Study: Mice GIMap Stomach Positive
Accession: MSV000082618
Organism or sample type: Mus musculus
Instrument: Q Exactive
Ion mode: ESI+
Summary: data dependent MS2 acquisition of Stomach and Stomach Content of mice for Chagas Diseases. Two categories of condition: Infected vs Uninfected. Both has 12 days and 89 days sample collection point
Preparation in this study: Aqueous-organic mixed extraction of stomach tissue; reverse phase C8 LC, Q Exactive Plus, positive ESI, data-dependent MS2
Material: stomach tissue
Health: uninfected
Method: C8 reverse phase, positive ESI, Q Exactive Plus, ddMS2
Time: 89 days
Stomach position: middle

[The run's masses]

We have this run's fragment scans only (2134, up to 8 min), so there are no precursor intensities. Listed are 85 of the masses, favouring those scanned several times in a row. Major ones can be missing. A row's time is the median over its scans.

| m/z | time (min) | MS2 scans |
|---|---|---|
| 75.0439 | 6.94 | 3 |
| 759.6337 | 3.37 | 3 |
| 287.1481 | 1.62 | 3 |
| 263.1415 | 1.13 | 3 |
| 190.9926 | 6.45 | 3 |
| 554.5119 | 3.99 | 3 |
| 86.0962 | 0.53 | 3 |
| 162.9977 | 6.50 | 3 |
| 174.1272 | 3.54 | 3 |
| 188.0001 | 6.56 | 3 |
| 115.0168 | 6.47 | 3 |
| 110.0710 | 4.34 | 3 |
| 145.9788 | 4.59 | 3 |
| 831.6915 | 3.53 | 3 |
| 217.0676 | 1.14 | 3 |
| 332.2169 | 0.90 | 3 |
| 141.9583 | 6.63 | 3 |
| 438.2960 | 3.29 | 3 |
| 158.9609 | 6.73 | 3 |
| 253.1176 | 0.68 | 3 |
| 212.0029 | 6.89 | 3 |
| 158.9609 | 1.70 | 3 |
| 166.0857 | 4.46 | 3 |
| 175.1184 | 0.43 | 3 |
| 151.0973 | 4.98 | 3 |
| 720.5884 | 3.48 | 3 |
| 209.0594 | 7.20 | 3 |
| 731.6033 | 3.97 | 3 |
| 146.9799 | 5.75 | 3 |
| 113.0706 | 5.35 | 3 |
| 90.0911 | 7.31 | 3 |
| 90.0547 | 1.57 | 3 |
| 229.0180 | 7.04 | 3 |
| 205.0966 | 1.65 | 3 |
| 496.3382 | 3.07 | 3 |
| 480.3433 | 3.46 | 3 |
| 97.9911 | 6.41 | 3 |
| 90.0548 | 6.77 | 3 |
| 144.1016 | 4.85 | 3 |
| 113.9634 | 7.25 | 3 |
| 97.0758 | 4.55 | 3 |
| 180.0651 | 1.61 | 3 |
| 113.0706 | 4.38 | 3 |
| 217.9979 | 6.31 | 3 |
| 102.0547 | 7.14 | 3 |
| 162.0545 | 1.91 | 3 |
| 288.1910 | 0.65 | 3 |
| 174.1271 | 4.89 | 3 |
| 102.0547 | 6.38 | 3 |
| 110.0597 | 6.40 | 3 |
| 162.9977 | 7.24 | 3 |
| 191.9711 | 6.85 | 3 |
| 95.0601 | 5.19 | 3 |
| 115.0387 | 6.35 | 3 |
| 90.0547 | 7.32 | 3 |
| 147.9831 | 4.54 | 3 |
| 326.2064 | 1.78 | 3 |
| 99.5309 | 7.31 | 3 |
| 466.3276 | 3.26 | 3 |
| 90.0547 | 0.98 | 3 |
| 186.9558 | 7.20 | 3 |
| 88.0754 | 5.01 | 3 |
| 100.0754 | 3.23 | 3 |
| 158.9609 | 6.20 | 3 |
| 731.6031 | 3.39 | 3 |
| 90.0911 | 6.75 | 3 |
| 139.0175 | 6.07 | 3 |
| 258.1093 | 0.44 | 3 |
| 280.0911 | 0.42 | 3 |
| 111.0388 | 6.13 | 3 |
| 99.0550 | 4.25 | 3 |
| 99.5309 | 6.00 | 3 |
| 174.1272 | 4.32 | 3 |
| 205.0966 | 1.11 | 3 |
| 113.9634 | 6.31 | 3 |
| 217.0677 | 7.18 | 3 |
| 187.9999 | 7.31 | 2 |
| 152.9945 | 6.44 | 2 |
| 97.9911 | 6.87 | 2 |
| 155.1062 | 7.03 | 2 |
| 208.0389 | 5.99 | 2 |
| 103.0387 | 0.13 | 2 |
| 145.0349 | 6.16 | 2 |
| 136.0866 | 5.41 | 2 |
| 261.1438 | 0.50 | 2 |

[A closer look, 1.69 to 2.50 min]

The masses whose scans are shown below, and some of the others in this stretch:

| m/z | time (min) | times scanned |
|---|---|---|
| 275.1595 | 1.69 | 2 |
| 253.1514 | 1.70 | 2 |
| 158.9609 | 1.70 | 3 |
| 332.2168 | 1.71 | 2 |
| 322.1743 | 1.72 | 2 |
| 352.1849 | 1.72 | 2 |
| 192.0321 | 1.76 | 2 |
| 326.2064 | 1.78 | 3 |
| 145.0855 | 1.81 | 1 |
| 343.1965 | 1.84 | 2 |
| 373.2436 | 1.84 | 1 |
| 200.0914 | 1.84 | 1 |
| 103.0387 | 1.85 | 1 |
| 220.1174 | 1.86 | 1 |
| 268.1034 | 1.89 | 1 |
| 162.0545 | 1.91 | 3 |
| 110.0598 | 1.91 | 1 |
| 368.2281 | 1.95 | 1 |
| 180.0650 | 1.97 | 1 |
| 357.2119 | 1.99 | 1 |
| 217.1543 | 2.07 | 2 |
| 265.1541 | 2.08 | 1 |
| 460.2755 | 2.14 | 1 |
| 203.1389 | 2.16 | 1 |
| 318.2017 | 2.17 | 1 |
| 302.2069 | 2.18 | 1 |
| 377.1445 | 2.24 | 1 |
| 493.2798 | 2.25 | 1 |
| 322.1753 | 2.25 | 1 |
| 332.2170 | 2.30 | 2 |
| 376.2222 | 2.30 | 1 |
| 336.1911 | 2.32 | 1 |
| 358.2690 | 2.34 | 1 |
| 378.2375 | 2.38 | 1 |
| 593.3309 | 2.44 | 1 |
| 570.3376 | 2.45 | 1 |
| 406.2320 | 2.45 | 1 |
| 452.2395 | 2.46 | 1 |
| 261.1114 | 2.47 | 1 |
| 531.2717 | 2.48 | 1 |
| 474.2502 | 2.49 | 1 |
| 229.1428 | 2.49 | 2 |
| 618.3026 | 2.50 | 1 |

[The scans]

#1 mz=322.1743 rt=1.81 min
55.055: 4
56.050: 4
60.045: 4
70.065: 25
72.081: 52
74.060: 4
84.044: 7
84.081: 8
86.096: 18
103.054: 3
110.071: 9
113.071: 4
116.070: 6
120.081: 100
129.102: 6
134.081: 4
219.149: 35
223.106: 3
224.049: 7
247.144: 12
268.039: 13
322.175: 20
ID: Best ion formula, uncertain: C16H24N3O4+.
Peaks:
  m/z 322.175 C16H24N3O4+ (precursor)
  m/z 247.144 C14H19N2O2+ (loss of C2H5NO2)
  m/z 219.149 C13H19N2O+
  m/z 129.102 C6H13N2O+
  m/z 120.081 C8H10N+
  m/z 116.070 C5H10NO2+
  m/z 110.071 C5H8N3+
  m/z 86.096 C5H12N+
  m/z 84.081 C5H10N+
  m/z 84.044 C4H6NO+
  m/z 72.081 C4H10N+
  m/z 70.065 C4H8N+
Ranked candidates for C16H23N3O4 [M+H]+:
  Phe-Val-Gly, CC(C)C(NC(=O)C(N)Cc1ccccc1)C(=O)NCC(=O)O, p=0.15
  not listed, p=0.85

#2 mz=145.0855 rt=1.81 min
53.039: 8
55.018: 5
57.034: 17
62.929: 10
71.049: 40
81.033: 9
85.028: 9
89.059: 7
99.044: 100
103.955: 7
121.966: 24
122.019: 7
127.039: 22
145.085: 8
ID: Ion formula C7H13O3+; adduct and structure open.
Peaks:
  m/z 145.085 C7H13O3+ (precursor)
  m/z 99.044 C5H7O2+ (loss of C2H6O)
  m/z 89.059 C4H9O2+ (loss of C3H4O)
  m/z 85.028 C4H5O2+ (loss of C3H8O)
  m/z 81.033 C5H5O+
  m/z 71.049 C4H7O+ (loss of C3H6O2)
  m/z 57.034 C3H5O+ (loss of C4H8O2)
  m/z 55.018 C3H3O+ (loss of C4H10O2)
  m/z 53.039 C4H5+ (loss of C3H8O3)
Ranked candidates:
  1-butyrylglycerol, CCCC(=O)OCC(O)CO as [M+H-H2O]+, p=0.21
  3-oxopropyl butanoate, CCCC(=O)OCCC=O as [M+H]+, p=0.03
  not listed, p=0.76

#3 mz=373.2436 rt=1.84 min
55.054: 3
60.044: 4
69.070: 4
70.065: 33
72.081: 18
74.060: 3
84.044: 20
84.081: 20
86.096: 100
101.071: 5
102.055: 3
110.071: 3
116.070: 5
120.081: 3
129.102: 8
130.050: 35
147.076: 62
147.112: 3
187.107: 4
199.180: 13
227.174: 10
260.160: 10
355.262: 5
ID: [M+H]+ of C17H32N4O5; a weak lead is Ile-Ile-Gln, CCC(C)C(N)C(=O)NC(C(=O)NC(CCC(N)=O)C(=O)O)C(C)CC or something close to it.
Peaks:
  m/z 260.160 C11H22N3O4+
  m/z 227.174 C12H23N2O2+
  m/z 199.180 C11H23N2O+
  m/z 147.076 C5H11N2O3+
  m/z 130.050 C5H8NO3+
  m/z 129.102 C6H13N2O+
  m/z 116.070 C5H10NO2+
  m/z 101.071 C4H9N2O+
  m/z 86.096 C5H12N+
  m/z 84.081 C5H10N+
  m/z 84.044 C4H6NO+
  m/z 72.081 C4H10N+
  m/z 70.065 C4H8N+
  m/z 69.070 C5H9+
Ranked candidates for C17H32N4O5 [M+H]+:
  Ile-Ile-Gln, CCC(C)C(N)C(=O)NC(C(=O)NC(CCC(N)=O)C(=O)O)C(C)CC, p=0.17
  Ile-Leu-Gln, CCC(C)C(N)C(=O)NC(CC(C)C)C(=O)NC(CCC(N)=O)C(=O)O, p=0.05
  Leu-Ile-Gln, CCC(C)C(NC(=O)C(N)CC(C)C)C(=O)NC(CCC(N)=O)C(=O)O, p=0.04
  Leu-Leu-Gln, CC(C)CC(N)C(=O)NC(CC(C)C)C(=O)NC(CCC(N)=O)C(=O)O, p=0.04
  not listed, p=0.70

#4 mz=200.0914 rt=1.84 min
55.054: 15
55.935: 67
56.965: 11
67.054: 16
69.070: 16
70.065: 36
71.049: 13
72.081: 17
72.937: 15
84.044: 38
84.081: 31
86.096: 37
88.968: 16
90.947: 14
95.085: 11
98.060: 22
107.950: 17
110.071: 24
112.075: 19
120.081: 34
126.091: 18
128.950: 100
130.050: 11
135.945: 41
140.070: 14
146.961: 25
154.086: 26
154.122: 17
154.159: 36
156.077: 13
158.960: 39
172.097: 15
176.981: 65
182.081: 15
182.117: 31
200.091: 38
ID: Best ion formula, uncertain: C9H14NO4+. Another ion of the same compound would help confirm this.

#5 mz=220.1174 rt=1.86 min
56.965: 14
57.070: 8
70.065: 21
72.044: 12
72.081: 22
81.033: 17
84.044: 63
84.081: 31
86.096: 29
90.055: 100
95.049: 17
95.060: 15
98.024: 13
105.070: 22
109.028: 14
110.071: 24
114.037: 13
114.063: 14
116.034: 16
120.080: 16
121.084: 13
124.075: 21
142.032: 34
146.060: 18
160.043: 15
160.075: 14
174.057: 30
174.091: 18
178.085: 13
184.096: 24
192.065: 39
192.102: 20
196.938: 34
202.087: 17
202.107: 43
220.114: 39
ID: Tentatively pantothenic acid, CC(C)(CO)C(O)C(=O)NCCC(=O)O (C9H17NO5, [M+H]+).
Peaks:
  m/z 202.107 C9H16NO4+ (loss of H2O)
  m/z 184.096 C9H14NO3+ (loss of 2 H2O)
  m/z 124.075 C7H10NO+
  m/z 120.080 C8H10N+
  m/z 116.034 C4H6NO3+
  m/z 109.028 C6H5O2+
  m/z 105.070 C8H9+
  m/z 98.024 C4H4NO2+
  m/z 95.049 C6H7O+
  m/z 90.055 C3H8NO2+
  m/z 86.096 C5H12N+
  m/z 84.081 C5H10N+
  m/z 84.044 C4H6NO+
  m/z 81.033 C5H5O+
  m/z 72.081 C4H10N+
  m/z 72.044 C3H6NO+
  m/z 70.065 C4H8N+
  m/z 57.070 C4H9+
Ranked candidates for C9H17NO5 [M+H]+:
  pantothenic acid, CC(C)(CO)C(O)C(=O)NCCC(=O)O, p=0.63
  3-[(3,5-dihydroxy-3-methylpentanoyl)amino]propanoic acid, CC(O)(CCO)CC(=O)NCCC(=O)O, p=0.04
  not listed, p=0.33

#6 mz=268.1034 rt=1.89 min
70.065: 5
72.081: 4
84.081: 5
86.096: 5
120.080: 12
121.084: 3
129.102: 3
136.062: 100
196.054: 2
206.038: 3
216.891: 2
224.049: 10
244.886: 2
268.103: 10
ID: [M+H]+ of C10H13N5O4; a weak lead is Adenosine, Nc1ncnc2c1ncn2C1OC(CO)C(O)C1O or something close to it.
Peaks:
  m/z 268.103 C10H14N5O4+ (precursor)
  m/z 136.062 C5H6N5+
  m/z 120.080 C8H10N+
  m/z 84.081 C5H10N+
  m/z 72.081 C4H10N+
  m/z 70.065 C4H8N+
Ranked candidates for C10H13N5O4 [M+H]+:
  Adenosine, Nc1ncnc2c1ncn2C1OC(CO)C(O)C1O, p=0.29
  not listed, p=0.71

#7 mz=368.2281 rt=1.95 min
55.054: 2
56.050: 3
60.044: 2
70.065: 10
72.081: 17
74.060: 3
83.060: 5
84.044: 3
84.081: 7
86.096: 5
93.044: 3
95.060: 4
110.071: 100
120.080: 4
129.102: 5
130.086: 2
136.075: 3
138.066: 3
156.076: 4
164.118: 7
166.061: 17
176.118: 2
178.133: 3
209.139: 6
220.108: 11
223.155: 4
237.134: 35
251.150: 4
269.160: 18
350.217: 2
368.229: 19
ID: [M+H]+ of C17H29N5O4; a weak lead is CC(C)CC(NC(=O)C(Cc1cnc[nH]1)NC(=O)C(N)C(C)C)C(=O)O or something close to it.
Peaks:
  m/z 368.229 C17H30N5O4+ (precursor)
  m/z 269.160 C12H21N4O3+ (loss of C5H9NO)
  m/z 251.150 C12H19N4O2+
  m/z 237.134 C11H17N4O2+
  m/z 220.108 C11H14N3O2+
  m/z 209.139 C10H17N4O+
  m/z 166.061 C7H8N3O2+
  m/z 164.118 C9H14N3+
  m/z 156.076 C6H10N3O2+
  m/z 129.102 C6H13N2O+
  m/z 110.071 C5H8N3+
  m/z 86.096 C5H12N+
  m/z 84.081 C5H10N+
  m/z 83.060 C4H7N2+
  m/z 72.081 C4H10N+
  m/z 70.065 C4H8N+
Ranked candidates for C17H29N5O4 [M+H]+:
  CCC(C)C(NC(=O)C(Cc1cnc[nH]1)NC(=O)C(N)C(C)C)C(=O)O, p=0.12
  CC(C)CC(NC(=O)C(Cc1cnc[nH]1)NC(=O)C(N)C(C)C)C(=O)O, p=0.12
  not listed, p=0.76

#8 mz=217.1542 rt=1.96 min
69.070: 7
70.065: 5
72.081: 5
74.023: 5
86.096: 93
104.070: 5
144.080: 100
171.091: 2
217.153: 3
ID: C10H21N2O3+; most likely C10H20N2O3 as [M+H]+. No structure assigned.

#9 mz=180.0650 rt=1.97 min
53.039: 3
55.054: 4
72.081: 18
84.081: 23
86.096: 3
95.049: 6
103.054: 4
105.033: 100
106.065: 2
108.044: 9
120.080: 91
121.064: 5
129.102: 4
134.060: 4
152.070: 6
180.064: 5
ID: Likely Hippuric acid, O=C(O)CNC(=O)c1ccccc1 (C9H9NO3, [M+H]+).
Peaks:
  m/z 180.064 C9H10NO3+ (precursor)
  m/z 152.070 C8H10NO2+ (loss of CO)
  m/z 121.064 C8H9O+ (loss of CHNO2)
  m/z 108.044 C6H6NO+ (loss of C3H4O2)
  m/z 105.033 C7H5O+ benzoyl
  m/z 103.054 C8H7+ (loss of CH3NO3)
  m/z 95.049 C6H7O+ (loss of C3H3NO2)
  m/z 55.054 C4H7+
Ranked candidates for C9H9NO3 [M+H]+:
  Hippuric acid, O=C(O)CNC(=O)c1ccccc1, p=0.71
  not listed, p=0.29

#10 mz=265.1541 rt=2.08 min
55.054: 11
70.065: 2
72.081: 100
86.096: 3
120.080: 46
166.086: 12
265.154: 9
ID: [M+H]+ of C14H20N2O3; probably Valylphenylalanine, CC(C)C(N)C(=O)NC(Cc1ccccc1)C(=O)O or a near isomer.
Peaks:
  m/z 265.154 C14H21N2O3+ (precursor)
  m/z 166.086 C9H12NO2+ (loss of C5H9NO)
  m/z 120.080 C8H10N+
  m/z 72.081 C4H10N+
  m/z 55.054 C4H7+

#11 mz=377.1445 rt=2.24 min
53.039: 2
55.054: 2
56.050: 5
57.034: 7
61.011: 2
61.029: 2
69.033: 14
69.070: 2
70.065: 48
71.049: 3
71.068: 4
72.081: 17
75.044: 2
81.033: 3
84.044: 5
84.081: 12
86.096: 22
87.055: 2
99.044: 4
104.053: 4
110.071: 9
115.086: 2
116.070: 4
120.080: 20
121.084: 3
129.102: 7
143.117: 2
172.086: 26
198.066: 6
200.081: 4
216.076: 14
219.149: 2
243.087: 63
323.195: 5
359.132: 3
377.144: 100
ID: Likely Riboflavin, Cc1cc2nc3c(=O)[nH]c(=O)nc-3n(CC(O)C(O)C(O)CO)c2cc1C (C17H20N4O6, [M+H]+).
Peaks:
  m/z 377.144 C17H21N4O6+ (precursor)
  m/z 243.087 C12H11N4O2+
  m/z 216.076 C11H10N3O2+
  m/z 200.081 C11H10N3O+
  m/z 198.066 C11H8N3O+
  m/z 172.086 C10H10N3+
  m/z 129.102 C6H13N2O+
  m/z 120.080 C8H10N+
  m/z 116.070 C5H10NO2+
  m/z 110.071 C5H8N3+
  m/z 99.044 C5H7O2+
  m/z 86.096 C5H12N+
  m/z 84.081 C5H10N+
  m/z 84.044 C4H6NO+
  m/z 81.033 C5H5O+
  m/z 72.081 C4H10N+
  m/z 71.049 C4H7O+
  m/z 70.065 C4H8N+
  m/z 69.033 C4H5O+
  m/z 57.034 C3H5O+
  m/z 56.050 C3H6N+
Ranked candidates for C17H20N4O6 [M+H]+:
  Riboflavin, Cc1cc2nc3c(=O)[nH]c(=O)nc-3n(CC(O)C(O)C(O)CO)c2cc1C, p=0.88
  not listed, p=0.12

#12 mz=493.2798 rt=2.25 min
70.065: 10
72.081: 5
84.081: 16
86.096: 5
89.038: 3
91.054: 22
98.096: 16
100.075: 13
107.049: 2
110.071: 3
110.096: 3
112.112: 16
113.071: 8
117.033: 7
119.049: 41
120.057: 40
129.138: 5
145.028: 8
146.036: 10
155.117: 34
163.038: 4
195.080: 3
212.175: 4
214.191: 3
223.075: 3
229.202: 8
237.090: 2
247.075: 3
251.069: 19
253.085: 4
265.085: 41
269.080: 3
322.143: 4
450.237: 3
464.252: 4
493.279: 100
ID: C28H37N4O4+; most likely C28H36N4O4 as [M+H]+. No structure assigned.
Peaks:
  m/z 493.279 C28H37N4O4+ (precursor)
  m/z 464.252 C27H34N3O4+ (loss of CH3N)
  m/z 450.237 C26H32N3O4+ (loss of C2H5N)
  m/z 322.143 C20H20NO3+
  m/z 269.080 C16H13O4+
  m/z 265.085 C17H13O3+
  m/z 253.085 C16H13O3+
  m/z 251.069 C16H11O3+
  m/z 247.075 C17H11O2+
  m/z 237.090 C16H13O2+
  m/z 229.202 C11H25N4O+
  m/z 223.075 C15H11O2+
  m/z 214.191 C11H24N3O+
  m/z 212.175 C11H22N3O+
  m/z 195.080 C14H11O+
  m/z 163.038 C9H7O3+
  m/z 155.117 C8H15N2O+
  m/z 146.036 C9H6O2+•
  m/z 145.028 C9H5O2+
  m/z 129.138 C7H17N2+
  m/z 120.057 C8H8O+•
  m/z 119.049 C8H7O+
  m/z 117.033 C8H5O+
  m/z 113.071 C5H9N2O+
  m/z 112.112 C7H14N+
  m/z 110.096 C7H12N+
  m/z 110.071 C5H8N3+
  m/z 107.049 C7H7O+
  m/z 100.075 C5H10NO+
  m/z 98.096 C6H12N+
  m/z 91.054 C7H7+
  m/z 89.038 C7H5+
  m/z 86.096 C5H12N+
  m/z 84.081 C5H10N+
  m/z 72.081 C4H10N+
  m/z 70.065 C4H8N+
Ranked candidates for C28H36N4O4 [M+H]+:
  O=C1C2c3cc(ccc3OC2c2ccc(O)cc2)C2CC(O)=NCCCN1CCCCNCCCN2, p=0.24
  O=C1CC2NCCCNCCCCN(CCCN1)C(=O)C=Cc1ccc(O)c(c1)Oc1ccc2cc1, p=0.20
  O=C1CC2NCCCNCCCCN(CCCN1)C(=O)C1c3c(cccc32)OC1c1ccc(O)cc1, p=0.06
  O=C1CC2NCCCCNCCCN(CCCN1)C(=O)C1c3cc2ccc3OC1c1ccc(O)cc1, p=0.03
  not listed, p=0.47

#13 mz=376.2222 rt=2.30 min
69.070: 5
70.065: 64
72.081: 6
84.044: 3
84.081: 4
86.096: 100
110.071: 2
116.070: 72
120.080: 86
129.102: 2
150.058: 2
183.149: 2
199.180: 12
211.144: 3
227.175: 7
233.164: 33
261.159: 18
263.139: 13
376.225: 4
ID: [M+H]+ of C20H29N3O4; a weak lead is Leu-Phe-Pro, CC(C)CC(N)C(=O)NC(Cc1ccccc1)C(=O)N1CCCC1C(=O)O or something close to it.
Peaks:
  m/z 376.225 C20H30N3O4+ (precursor)
  m/z 263.139 C14H19N2O3+
  m/z 261.159 C15H21N2O2+
  m/z 233.164 C14H21N2O+
  m/z 227.175 C12H23N2O2+
  m/z 199.180 C11H23N2O+
  m/z 120.080 C8H10N+
  m/z 116.070 C5H10NO2+
  m/z 86.096 C5H12N+
  m/z 72.081 C4H10N+
  m/z 70.065 C4H8N+
  m/z 69.070 C5H9+
Ranked candidates for C20H29N3O4 [M+H]+:
  Leu-Phe-Pro, CC(C)CC(N)C(=O)NC(Cc1ccccc1)C(=O)N1CCCC1C(=O)O, p=0.25
  Ile-Phe-Pro, CCC(C)C(N)C(=O)NC(Cc1ccccc1)C(=O)N1CCCC1C(=O)O, p=0.09
  Phe-Leu-Pro, CC(C)CC(NC(=O)C(N)Cc1ccccc1)C(=O)N1CCCC1C(=O)O, p=0.04
  Phe-Ile-Pro, CCC(C)C(NC(=O)C(N)Cc1ccccc1)C(=O)N1CCCC1C(=O)O, p=0.04
  not listed, p=0.58

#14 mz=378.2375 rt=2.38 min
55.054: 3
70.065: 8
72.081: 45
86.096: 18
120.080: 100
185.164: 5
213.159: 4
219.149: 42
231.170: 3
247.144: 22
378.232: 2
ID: [M+H]+ of C20H31N3O4; a weak lead is Phe-Leu-Val, CC(C)CC(NC(=O)C(N)Cc1ccccc1)C(=O)NC(C(=O)O)C(C)C or something close to it. Likely class: Polypeptides.
Peaks:
  m/z 247.144 C14H19N2O2+
  m/z 219.149 C13H19N2O+
  m/z 185.164 C10H21N2O+
  m/z 120.080 C8H10N+
  m/z 86.096 C5H12N+
  m/z 72.081 C4H10N+
  m/z 70.065 C4H8N+

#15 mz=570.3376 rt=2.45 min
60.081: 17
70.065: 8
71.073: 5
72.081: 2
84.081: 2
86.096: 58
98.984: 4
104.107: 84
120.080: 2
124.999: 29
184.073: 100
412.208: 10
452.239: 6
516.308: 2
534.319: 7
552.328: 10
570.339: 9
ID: Tentatively the lipid LPC 18:1;O3 (C26H52NO10P, [M+H]+). This scan alone may not settle the call.
Peaks:
  m/z 570.339 C26H53NO10P+ (precursor)
  m/z 552.328 C26H51NO9P+ (loss of H2O)
  m/z 534.319 C26H49NO8P+ (loss of 2 H2O)
  m/z 452.239 C20H39NO8P+
  m/z 412.208 C17H35NO8P+
  m/z 184.073 C5H15NO4P+
  m/z 124.999 C2H6O4P+
  m/z 104.107 C5H14NO+
  m/z 86.096 C5H12N+
  m/z 70.065 C4H8N+
  m/z 60.081 C3H10N+

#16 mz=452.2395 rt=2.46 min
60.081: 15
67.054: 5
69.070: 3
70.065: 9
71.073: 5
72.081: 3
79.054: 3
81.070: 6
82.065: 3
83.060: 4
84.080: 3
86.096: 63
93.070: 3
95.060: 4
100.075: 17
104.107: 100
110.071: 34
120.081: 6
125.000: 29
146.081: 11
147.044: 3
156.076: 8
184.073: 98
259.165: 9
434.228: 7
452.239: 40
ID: C20H39NO8P+; most likely C20H38NO8P as [M+H]+. No structure assigned.
Peaks:
  m/z 452.239 C20H39NO8P+ (precursor)
  m/z 434.228 C20H37NO7P+ (loss of H2O)
  m/z 184.073 C5H15NO4P+
  m/z 146.081 C6H12NO3+
  m/z 125.000 C2H6O4P+
  m/z 120.081 C8H10N+
  m/z 104.107 C5H14NO+
  m/z 100.075 C5H10NO+
  m/z 86.096 C5H12N+
  m/z 81.070 C6H9+
  m/z 70.065 C4H8N+
  m/z 67.054 C5H7+
  m/z 60.081 C3H10N+

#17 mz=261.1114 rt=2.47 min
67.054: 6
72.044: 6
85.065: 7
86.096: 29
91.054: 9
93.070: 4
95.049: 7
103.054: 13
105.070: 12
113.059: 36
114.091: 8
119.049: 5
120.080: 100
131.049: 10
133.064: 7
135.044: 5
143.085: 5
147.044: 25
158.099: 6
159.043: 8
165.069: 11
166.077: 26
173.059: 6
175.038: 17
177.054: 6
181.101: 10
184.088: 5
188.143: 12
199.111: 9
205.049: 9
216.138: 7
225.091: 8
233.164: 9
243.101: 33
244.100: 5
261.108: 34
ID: Precursor loses H2O to 243.101. Small ions: 120.080 C8H10N+, 114.091 C6H12NO+, 113.059 C6H9O2+, 105.070 C8H9+, 103.054 C8H7+, 95.049 C6H7O+, 91.054 C7H7+, 86.096 C5H12N+, 85.065 C5H9O+, 72.044 C3H6NO+, 67.054 C5H7+. Often a marker: 120.080 (phenylalanine immonium), 86.096 (leucine or isoleucine immonium); isomers are possible.

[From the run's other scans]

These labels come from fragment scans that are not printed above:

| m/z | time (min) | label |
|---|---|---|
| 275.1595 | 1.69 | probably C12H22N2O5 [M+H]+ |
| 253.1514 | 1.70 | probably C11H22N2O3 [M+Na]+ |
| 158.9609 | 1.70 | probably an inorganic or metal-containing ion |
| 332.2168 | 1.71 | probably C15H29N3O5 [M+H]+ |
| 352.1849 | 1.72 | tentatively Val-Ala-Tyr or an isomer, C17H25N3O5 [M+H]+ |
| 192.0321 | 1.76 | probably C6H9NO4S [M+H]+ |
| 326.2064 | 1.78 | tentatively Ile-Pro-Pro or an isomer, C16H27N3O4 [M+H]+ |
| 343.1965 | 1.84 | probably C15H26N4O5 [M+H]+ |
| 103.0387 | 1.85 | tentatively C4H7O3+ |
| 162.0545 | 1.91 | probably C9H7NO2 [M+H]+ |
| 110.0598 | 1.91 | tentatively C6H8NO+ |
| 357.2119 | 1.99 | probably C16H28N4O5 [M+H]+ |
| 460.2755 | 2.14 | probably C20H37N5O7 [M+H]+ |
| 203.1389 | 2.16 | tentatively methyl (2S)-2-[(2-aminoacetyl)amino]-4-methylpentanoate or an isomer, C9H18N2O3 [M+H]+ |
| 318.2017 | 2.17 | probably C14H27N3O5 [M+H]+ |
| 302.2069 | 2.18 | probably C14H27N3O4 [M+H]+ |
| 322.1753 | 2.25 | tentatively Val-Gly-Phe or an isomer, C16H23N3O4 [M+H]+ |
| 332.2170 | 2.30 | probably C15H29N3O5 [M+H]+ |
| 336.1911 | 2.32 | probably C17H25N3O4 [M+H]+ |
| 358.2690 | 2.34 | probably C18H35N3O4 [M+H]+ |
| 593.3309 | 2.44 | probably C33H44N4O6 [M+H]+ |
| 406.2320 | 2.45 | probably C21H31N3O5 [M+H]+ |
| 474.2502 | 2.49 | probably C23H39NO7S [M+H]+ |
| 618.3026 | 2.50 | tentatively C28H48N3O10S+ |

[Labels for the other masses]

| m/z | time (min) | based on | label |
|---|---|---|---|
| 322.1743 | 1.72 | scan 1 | tentatively C16H24N3O4+ |
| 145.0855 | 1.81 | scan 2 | C7H13O3+ |
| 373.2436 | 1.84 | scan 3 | tentatively Ile-Ile-Gln or an isomer, C17H32N4O5 [M+H]+ |
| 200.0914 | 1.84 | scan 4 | tentatively C9H14NO4+ |
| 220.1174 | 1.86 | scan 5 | tentatively pantothenic acid, C9H17NO5 [M+H]+ |
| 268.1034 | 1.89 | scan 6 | tentatively Adenosine or an isomer, C10H13N5O4 [M+H]+ |
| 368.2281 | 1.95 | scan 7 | tentatively CC(C)CC(NC(=O)C(Cc1cnc[nH]1)NC(=O)C(N)C(C)C)C(=O)O or an isomer, C17H29N5O4 [M+H]+ |
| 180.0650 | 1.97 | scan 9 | likely Hippuric acid, C9H9NO3 [M+H]+ |
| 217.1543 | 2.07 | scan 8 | probably C10H20N2O3 [M+H]+ |
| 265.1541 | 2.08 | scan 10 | likely Valylphenylalanine or an isomer, C14H20N2O3 [M+H]+ |
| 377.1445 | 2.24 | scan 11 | likely Riboflavin, C17H20N4O6 [M+H]+ |
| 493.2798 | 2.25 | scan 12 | probably C28H36N4O4 [M+H]+ |
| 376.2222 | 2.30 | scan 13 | tentatively Leu-Phe-Pro or an isomer, C20H29N3O4 [M+H]+ |
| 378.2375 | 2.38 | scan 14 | tentatively Phe-Leu-Val or an isomer, C20H31N3O4 [M+H]+ |
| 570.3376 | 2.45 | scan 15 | tentatively LPC 18:1;O3, C26H52NO10P [M+H]+ |
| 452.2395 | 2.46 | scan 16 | probably C20H38NO8P [M+H]+ |
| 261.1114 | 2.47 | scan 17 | unassigned |
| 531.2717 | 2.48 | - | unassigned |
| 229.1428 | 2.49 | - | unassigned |